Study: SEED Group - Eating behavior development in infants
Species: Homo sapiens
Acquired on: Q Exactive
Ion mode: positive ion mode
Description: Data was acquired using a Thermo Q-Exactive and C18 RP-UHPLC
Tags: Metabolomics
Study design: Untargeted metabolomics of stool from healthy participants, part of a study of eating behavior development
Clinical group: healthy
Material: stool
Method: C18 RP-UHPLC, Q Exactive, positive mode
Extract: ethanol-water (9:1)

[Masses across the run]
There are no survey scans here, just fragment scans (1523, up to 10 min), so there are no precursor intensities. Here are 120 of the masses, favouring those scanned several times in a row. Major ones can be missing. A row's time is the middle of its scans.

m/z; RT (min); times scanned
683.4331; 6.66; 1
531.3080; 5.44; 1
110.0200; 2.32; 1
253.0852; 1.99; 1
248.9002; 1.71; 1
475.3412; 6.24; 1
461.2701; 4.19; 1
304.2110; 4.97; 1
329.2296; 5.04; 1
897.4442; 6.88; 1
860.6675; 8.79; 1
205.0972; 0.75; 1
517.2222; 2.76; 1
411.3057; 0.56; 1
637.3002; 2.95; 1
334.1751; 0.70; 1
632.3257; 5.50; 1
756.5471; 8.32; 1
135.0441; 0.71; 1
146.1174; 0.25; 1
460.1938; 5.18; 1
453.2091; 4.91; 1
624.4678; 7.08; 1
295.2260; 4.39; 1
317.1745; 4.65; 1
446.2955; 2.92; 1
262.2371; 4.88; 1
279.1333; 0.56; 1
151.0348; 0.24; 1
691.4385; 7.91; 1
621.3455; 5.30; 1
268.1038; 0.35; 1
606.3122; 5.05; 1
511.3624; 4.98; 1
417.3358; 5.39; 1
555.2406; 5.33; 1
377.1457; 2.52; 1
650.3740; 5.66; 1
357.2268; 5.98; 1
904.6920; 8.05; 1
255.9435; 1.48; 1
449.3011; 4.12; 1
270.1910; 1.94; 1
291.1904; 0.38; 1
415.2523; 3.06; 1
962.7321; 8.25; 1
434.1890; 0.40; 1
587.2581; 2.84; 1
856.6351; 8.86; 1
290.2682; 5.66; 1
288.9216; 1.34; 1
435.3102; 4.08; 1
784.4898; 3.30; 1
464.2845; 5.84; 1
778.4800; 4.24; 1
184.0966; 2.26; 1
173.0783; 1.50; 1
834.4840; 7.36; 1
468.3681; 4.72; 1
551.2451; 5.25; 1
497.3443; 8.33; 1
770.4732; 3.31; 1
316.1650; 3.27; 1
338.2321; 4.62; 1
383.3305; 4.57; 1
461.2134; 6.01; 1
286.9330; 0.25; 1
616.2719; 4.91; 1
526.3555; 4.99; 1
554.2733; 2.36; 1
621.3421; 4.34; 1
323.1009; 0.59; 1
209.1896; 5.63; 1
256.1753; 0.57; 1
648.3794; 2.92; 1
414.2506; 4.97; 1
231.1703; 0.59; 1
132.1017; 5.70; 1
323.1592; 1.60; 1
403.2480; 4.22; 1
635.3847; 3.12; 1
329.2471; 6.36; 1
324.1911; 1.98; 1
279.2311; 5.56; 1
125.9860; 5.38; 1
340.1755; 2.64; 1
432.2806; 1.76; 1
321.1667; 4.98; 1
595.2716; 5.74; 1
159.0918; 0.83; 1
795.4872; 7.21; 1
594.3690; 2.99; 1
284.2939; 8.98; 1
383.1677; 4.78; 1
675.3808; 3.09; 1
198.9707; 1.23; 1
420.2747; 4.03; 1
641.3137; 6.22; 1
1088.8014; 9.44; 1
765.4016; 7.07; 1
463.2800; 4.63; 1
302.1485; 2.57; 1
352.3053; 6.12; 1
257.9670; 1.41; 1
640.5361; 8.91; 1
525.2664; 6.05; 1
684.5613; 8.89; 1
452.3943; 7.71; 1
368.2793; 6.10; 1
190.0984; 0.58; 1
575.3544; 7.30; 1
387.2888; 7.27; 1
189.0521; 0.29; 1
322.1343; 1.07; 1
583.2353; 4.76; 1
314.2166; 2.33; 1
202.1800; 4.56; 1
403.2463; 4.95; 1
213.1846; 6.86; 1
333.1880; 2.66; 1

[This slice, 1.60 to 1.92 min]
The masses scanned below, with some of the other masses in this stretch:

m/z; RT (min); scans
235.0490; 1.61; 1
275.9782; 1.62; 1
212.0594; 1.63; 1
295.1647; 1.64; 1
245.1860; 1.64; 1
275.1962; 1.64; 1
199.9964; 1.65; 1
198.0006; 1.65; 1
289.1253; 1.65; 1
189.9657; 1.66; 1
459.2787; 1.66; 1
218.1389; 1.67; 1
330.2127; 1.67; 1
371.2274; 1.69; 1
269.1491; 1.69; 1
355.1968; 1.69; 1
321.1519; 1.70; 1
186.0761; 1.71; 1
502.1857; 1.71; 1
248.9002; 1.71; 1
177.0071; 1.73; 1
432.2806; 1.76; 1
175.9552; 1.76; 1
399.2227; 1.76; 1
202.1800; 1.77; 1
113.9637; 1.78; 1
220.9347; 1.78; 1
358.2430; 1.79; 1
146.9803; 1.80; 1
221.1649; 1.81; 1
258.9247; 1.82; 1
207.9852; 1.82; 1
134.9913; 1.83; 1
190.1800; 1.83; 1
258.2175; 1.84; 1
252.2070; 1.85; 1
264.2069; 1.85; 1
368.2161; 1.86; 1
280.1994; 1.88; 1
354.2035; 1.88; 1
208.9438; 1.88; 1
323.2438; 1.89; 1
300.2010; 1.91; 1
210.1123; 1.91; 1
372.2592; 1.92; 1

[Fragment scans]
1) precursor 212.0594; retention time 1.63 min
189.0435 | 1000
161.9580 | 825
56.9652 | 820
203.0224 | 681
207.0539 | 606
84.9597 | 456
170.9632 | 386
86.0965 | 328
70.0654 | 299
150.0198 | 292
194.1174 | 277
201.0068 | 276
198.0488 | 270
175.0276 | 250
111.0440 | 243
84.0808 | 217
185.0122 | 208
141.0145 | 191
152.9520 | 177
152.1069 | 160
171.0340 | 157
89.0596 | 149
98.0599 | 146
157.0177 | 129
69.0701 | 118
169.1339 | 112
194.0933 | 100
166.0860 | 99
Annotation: By mass alone: 98.0599 C5H8NO+, 89.0596 C4H9O2+, 86.0965 C5H12N+, 84.0808 C5H10N+, 70.0654 C4H8N+, 69.0701 C5H9+. Often a marker: 86.0965 (leucine or isoleucine immonium), 84.0808 (lysine or pipecolate immonium), 70.0654 (proline immonium); isomers are possible.

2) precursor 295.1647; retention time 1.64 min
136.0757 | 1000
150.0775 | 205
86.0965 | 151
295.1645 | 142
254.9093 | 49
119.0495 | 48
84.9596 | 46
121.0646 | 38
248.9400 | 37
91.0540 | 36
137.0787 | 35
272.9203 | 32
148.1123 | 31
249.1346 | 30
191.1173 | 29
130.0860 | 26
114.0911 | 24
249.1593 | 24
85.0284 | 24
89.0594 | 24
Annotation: C15H23N2O4+; most likely C15H22N2O4 as [M+H]+. No structure assigned. Estimated probability 0.97. Likely class: Carboxylic acids and derivatives.
Peak formulas, by exact mass: 86.0965 = C5H12N+; 119.0495 = C8H7O+ (C7H16N2O3 lost); 136.0757 = C8H10NO+ (C7H13NO3 lost); 295.1645 = C15H23N2O4+ precursor
Ranked candidates for C15H22N2O4 [M+H]+: H-Tyr-Ile-OH, CCC(C)C(NC(=O)C(N)Cc1ccc(O)cc1)C(=O)O, p=0.23; H-Tyr-Leu-OH, CC(C)CC(NC(=O)C(N)Cc1ccc(O)cc1)C(=O)O, p=0.12; something else, p=0.65

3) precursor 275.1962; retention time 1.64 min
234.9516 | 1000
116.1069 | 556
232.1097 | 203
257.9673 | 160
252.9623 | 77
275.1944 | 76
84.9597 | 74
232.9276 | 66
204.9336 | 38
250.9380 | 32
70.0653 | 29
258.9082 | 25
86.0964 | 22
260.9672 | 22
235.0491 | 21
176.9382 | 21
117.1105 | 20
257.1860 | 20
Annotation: C13H27N2O4+; most likely C13H26N2O4 as [M+H]+. No structure assigned. Some main peaks are unassigned, so the spectrum may be mixed.

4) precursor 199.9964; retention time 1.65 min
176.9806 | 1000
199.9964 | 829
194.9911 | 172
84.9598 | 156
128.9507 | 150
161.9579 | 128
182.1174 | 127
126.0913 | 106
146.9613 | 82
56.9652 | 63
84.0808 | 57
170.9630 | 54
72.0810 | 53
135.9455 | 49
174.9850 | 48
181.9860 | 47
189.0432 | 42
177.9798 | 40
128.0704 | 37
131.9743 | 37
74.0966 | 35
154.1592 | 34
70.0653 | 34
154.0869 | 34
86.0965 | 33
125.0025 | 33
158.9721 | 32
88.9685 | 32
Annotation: Likely inorganic or metal-containing ion. Estimated probability 0.80.

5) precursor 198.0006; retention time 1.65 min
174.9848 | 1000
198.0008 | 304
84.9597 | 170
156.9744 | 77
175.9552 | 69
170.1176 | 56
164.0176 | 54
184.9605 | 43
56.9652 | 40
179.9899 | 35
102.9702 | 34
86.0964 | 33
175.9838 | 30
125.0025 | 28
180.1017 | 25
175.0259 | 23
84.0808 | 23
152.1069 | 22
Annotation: Likely calcium adduct ion: CaC5H8N3OS+. Estimated probability 0.62.

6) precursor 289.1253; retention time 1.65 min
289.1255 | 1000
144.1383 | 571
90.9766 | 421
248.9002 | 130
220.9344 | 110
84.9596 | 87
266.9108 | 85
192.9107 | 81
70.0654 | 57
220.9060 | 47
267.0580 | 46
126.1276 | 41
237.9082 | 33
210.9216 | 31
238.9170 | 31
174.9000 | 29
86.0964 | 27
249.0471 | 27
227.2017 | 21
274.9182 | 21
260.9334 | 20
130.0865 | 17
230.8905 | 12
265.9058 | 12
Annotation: By mass alone: 126.1276 C8H16N+, 70.0654 C4H8N+.

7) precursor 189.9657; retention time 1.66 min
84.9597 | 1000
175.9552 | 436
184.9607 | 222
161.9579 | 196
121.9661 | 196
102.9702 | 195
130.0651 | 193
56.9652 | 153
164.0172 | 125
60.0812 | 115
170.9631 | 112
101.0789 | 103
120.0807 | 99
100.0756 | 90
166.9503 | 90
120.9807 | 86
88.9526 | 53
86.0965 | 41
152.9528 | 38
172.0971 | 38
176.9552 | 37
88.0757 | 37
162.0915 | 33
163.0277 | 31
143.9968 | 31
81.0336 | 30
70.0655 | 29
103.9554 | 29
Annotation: Likely inorganic or metal-containing ion. Estimated probability 0.80.

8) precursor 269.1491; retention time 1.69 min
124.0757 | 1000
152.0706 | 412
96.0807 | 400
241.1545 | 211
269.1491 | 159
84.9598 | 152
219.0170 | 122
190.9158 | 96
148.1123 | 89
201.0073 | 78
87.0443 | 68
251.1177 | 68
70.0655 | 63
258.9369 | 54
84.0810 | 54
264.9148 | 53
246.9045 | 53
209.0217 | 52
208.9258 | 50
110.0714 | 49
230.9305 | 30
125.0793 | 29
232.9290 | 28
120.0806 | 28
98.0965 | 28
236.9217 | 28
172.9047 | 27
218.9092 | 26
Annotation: Ion formula C13H21N2O4+; adduct and structure open. This ion alone may not settle the call. Estimated probability 0.92.
Peak formulas, by exact mass: 70.0655 = C4H8N+ (C9H13NO4 lost); 84.0810 = C5H10N+ (C8H11NO4 lost); 87.0443 = C4H7O2+ (C9H14N2O2 lost); 96.0807 = C6H10N+ (C7H11NO4 lost); 124.0757 = C7H10NO+ (C6H11NO3 lost); 148.1123 = C10H14N+ (C3H7NO4 lost); 152.0706 = C8H10NO2+ (C5H11NO2 lost); 241.1545 = C12H21N2O3+ (CO lost); 269.1491 = C13H21N2O4+ precursor

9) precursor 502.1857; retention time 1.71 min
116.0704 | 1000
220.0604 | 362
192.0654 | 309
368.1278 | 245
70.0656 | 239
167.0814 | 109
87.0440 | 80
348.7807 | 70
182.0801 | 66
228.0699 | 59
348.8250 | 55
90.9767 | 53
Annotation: By mass alone: 167.0814 C8H11N2O2+, 116.0704 C5H10NO2+, 87.0440 C4H7O2+, 70.0656 C4H8N+. Often a marker: 70.0656 (proline immonium); isomers are possible.

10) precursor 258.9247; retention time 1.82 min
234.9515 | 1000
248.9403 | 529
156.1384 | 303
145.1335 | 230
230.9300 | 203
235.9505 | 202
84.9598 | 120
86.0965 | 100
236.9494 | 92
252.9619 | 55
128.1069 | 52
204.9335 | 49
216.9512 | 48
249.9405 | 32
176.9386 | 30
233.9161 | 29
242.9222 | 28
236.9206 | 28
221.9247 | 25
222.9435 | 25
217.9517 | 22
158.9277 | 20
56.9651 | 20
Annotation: Likely inorganic or metal-containing ion. Estimated probability 0.80.

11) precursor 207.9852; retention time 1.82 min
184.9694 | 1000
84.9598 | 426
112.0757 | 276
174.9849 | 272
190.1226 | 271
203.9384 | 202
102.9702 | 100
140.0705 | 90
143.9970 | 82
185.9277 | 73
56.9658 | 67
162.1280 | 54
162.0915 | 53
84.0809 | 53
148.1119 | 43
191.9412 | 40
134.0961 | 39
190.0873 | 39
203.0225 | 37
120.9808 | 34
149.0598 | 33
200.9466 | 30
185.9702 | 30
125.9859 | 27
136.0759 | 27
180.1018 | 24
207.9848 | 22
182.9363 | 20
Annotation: Likely calcium adduct ion: CaC6H6N3OS+. Estimated probability 0.63.

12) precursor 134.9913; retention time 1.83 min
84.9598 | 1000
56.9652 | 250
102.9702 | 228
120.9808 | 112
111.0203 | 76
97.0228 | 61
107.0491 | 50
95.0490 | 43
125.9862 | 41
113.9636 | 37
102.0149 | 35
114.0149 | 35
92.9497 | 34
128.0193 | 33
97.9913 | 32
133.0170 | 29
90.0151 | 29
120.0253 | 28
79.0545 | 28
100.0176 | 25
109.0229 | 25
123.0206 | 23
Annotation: Likely inorganic or metal-containing ion. This scan alone may not settle the call. Estimated probability 0.78.

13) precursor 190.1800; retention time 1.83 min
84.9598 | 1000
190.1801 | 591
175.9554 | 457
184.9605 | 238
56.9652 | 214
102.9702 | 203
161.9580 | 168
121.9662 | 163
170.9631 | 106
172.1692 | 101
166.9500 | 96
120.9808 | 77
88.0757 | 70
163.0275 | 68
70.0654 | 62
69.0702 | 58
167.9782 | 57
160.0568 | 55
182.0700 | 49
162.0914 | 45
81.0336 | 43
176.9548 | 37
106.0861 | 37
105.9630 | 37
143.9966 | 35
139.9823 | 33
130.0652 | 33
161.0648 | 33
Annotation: C10H24NO2+; most likely C10H20O2 as [M+NH4]+. No structure assigned. Some main peaks are unassigned, so the spectrum may be mixed.

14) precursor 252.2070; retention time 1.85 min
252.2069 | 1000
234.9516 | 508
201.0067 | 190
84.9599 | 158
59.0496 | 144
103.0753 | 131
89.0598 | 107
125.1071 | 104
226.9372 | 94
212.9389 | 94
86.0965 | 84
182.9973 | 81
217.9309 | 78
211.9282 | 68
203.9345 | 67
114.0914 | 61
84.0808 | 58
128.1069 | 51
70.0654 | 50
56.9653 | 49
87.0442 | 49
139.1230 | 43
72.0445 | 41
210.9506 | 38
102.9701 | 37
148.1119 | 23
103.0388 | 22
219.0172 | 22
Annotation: By mass alone: 139.1230 C8H15N2+, 128.1069 C7H14NO+, 125.1071 C7H13N2+, 114.0914 C6H12NO+, 86.0965 C5H12N+, 84.0808 C5H10N+, 72.0445 C3H6NO+, 70.0654 C4H8N+, 59.0496 C3H7O+. Often a marker: 86.0965 (leucine or isoleucine immonium); isomers are possible.

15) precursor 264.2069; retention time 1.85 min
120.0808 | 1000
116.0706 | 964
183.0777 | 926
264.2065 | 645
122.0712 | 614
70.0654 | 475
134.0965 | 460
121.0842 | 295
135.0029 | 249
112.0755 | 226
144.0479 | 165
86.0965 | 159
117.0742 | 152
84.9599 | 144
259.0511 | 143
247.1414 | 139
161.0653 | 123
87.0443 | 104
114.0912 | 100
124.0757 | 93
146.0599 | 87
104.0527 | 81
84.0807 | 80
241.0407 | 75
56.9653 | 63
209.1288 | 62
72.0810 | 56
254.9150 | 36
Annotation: By mass alone: 134.0965 C9H12N+, 124.0757 C7H10NO+, 122.0712 C6H8N3+, 120.0808 C8H10N+, 114.0912 C6H12NO+, 112.0755 C6H10NO+, 86.0965 C5H12N+, 84.0807 C5H10N+, 72.0810 C4H10N+, 70.0654 C4H8N+. Often a marker: 120.0808 (phenylalanine immonium), 86.0965 (leucine or isoleucine immonium), 70.0654 (proline immonium); isomers are possible.

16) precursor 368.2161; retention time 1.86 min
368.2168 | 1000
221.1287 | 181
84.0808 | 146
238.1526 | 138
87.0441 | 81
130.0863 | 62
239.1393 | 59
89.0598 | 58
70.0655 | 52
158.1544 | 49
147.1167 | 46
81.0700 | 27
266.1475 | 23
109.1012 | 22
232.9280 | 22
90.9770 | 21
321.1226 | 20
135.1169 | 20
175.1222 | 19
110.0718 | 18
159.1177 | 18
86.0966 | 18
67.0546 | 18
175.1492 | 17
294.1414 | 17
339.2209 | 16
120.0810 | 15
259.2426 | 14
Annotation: Ion formula probably C16H31N3NaO5+. This scan alone may not settle the call. Estimated probability 0.80.
Peak formulas, by exact mass: 67.0546 = C5H7+; 70.0655 = C4H8N+; 81.0700 = C6H9+; 84.0808 = C5H10N+; 86.0966 = C5H12N+; 87.0441 = C4H7O2+; 89.0598 = C4H9O2+; 109.1012 = C8H13+; 110.0718 = C5H8N3+; 120.0810 = C8H10N+; 130.0863 = C6H12NO2+; 135.1169 = C10H15+; 147.1167 = C11H15+; 158.1544 = C9H20NO+; 159.1177 = C12H15+; 175.1222 = C11H15N2+; 238.1526 = C10H21N3NaO2+ (C6H10O3 lost); 239.1393 = C12H19N2O3+; 266.1475 = C11H21N3NaO3+ (C5H10O2 lost); 294.1414 = C12H21N3NaO4+ (C4H10O lost); 368.2168 = C16H31N3NaO5+ precursor

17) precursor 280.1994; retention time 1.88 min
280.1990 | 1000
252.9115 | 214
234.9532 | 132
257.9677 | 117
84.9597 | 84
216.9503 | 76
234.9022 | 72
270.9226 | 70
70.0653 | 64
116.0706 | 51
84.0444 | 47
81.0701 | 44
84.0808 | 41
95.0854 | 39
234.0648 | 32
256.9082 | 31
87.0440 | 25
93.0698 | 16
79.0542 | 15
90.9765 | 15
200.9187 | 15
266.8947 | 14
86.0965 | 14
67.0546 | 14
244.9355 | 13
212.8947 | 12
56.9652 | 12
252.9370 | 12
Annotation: Ion formula C13H27N3NaO2+; adduct and structure open. This ion alone may not settle the call.

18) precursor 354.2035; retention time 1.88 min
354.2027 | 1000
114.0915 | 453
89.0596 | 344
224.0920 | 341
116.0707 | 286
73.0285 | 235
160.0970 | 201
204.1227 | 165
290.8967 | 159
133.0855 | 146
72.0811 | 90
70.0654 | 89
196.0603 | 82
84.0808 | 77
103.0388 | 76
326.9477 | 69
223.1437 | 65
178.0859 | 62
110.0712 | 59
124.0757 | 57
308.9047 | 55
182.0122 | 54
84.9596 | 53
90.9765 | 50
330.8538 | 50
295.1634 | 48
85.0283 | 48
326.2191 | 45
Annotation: By mass alone: 160.0970 C7H14NO3+, 124.0757 C7H10NO+, 116.0707 C5H10NO2+, 114.0915 C6H12NO+, 110.0712 C5H8N3+, 103.0388 C4H7O3+, 89.0596 C4H9O2+, 85.0283 C4H5O2+, 84.0808 C5H10N+, 73.0285 C3H5O2+, 72.0811 C4H10N+, 70.0654 C4H8N+. Often a marker: 89.0596 (polyethylene glycol unit), 84.0808 (lysine or pipecolate immonium), 70.0654 (proline immonium); isomers are possible.

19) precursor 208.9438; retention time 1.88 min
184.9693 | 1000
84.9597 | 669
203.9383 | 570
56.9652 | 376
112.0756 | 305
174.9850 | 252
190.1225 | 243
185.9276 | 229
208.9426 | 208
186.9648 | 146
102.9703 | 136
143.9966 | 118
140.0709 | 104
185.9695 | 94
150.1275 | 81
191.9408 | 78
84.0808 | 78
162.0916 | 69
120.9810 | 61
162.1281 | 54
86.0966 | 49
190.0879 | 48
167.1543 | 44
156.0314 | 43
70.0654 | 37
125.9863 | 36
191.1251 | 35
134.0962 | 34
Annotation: Likely metal adduct ion. Estimated probability 0.52.

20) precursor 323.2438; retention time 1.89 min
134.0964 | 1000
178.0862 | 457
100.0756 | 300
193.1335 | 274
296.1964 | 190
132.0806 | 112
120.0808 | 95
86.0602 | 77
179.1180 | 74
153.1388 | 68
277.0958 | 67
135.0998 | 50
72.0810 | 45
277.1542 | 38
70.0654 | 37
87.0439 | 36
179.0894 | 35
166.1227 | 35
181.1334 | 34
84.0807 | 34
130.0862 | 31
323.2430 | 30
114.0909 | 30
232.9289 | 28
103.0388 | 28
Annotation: Formula candidates: C17H31N4O2+ 0.89. Under C17H31N4O2+: assigned product ions: 193.1335 C11H17N2O+, 179.1180 C10H15N2O+, 178.0862 C10H12NO2+, 153.1388 C9H17N2+, 134.0964 C9H12N+, 132.0806 C9H10N+, 120.0808 C8H10N+, 100.0756 C5H10NO+, 86.0602 C4H8NO+, 72.0810 C4H10N+.

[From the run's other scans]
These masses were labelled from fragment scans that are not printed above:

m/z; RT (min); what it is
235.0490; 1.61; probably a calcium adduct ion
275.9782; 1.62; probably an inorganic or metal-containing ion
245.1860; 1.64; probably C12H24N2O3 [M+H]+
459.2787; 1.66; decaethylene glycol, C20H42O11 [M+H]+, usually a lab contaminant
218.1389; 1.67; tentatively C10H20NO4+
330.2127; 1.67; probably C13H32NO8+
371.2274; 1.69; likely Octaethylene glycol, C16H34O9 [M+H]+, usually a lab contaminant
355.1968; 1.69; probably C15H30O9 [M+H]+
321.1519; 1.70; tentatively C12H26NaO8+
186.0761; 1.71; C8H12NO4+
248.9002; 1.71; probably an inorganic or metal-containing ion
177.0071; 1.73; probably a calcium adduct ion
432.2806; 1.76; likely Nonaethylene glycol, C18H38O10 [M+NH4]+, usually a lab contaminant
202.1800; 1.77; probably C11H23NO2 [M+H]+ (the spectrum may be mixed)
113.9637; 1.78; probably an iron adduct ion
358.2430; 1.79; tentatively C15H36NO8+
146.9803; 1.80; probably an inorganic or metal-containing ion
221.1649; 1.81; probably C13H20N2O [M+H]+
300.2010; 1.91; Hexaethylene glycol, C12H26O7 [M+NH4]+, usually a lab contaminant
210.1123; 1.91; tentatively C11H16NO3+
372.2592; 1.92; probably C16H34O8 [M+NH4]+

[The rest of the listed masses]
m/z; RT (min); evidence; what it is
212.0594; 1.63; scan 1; unlabelled
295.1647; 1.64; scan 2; probably C15H22N2O4 [M+H]+
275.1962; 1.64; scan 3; probably C13H26N2O4 [M+H]+ (the spectrum may be mixed)
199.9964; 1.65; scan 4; probably an inorganic or metal-containing ion
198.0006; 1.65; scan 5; probably a calcium adduct ion
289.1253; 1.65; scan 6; unlabelled
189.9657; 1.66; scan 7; probably an inorganic or metal-containing ion
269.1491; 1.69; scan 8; probably C13H21N2O4+
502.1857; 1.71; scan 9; unlabelled
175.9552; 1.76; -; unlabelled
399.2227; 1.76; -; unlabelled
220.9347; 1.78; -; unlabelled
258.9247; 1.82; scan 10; probably an inorganic or metal-containing ion
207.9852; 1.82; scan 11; probably a calcium adduct ion
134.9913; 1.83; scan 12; probably an inorganic or metal-containing ion
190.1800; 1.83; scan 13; probably C10H20O2 [M+NH4]+ (the spectrum may be mixed)
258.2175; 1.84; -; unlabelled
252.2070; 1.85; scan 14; unlabelled
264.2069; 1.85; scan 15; unlabelled
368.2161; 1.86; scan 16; tentatively C16H31N3NaO5+
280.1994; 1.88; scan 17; probably C13H27N3NaO2+
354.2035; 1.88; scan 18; unlabelled
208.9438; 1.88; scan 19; probably a metal adduct ion
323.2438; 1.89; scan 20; unlabelled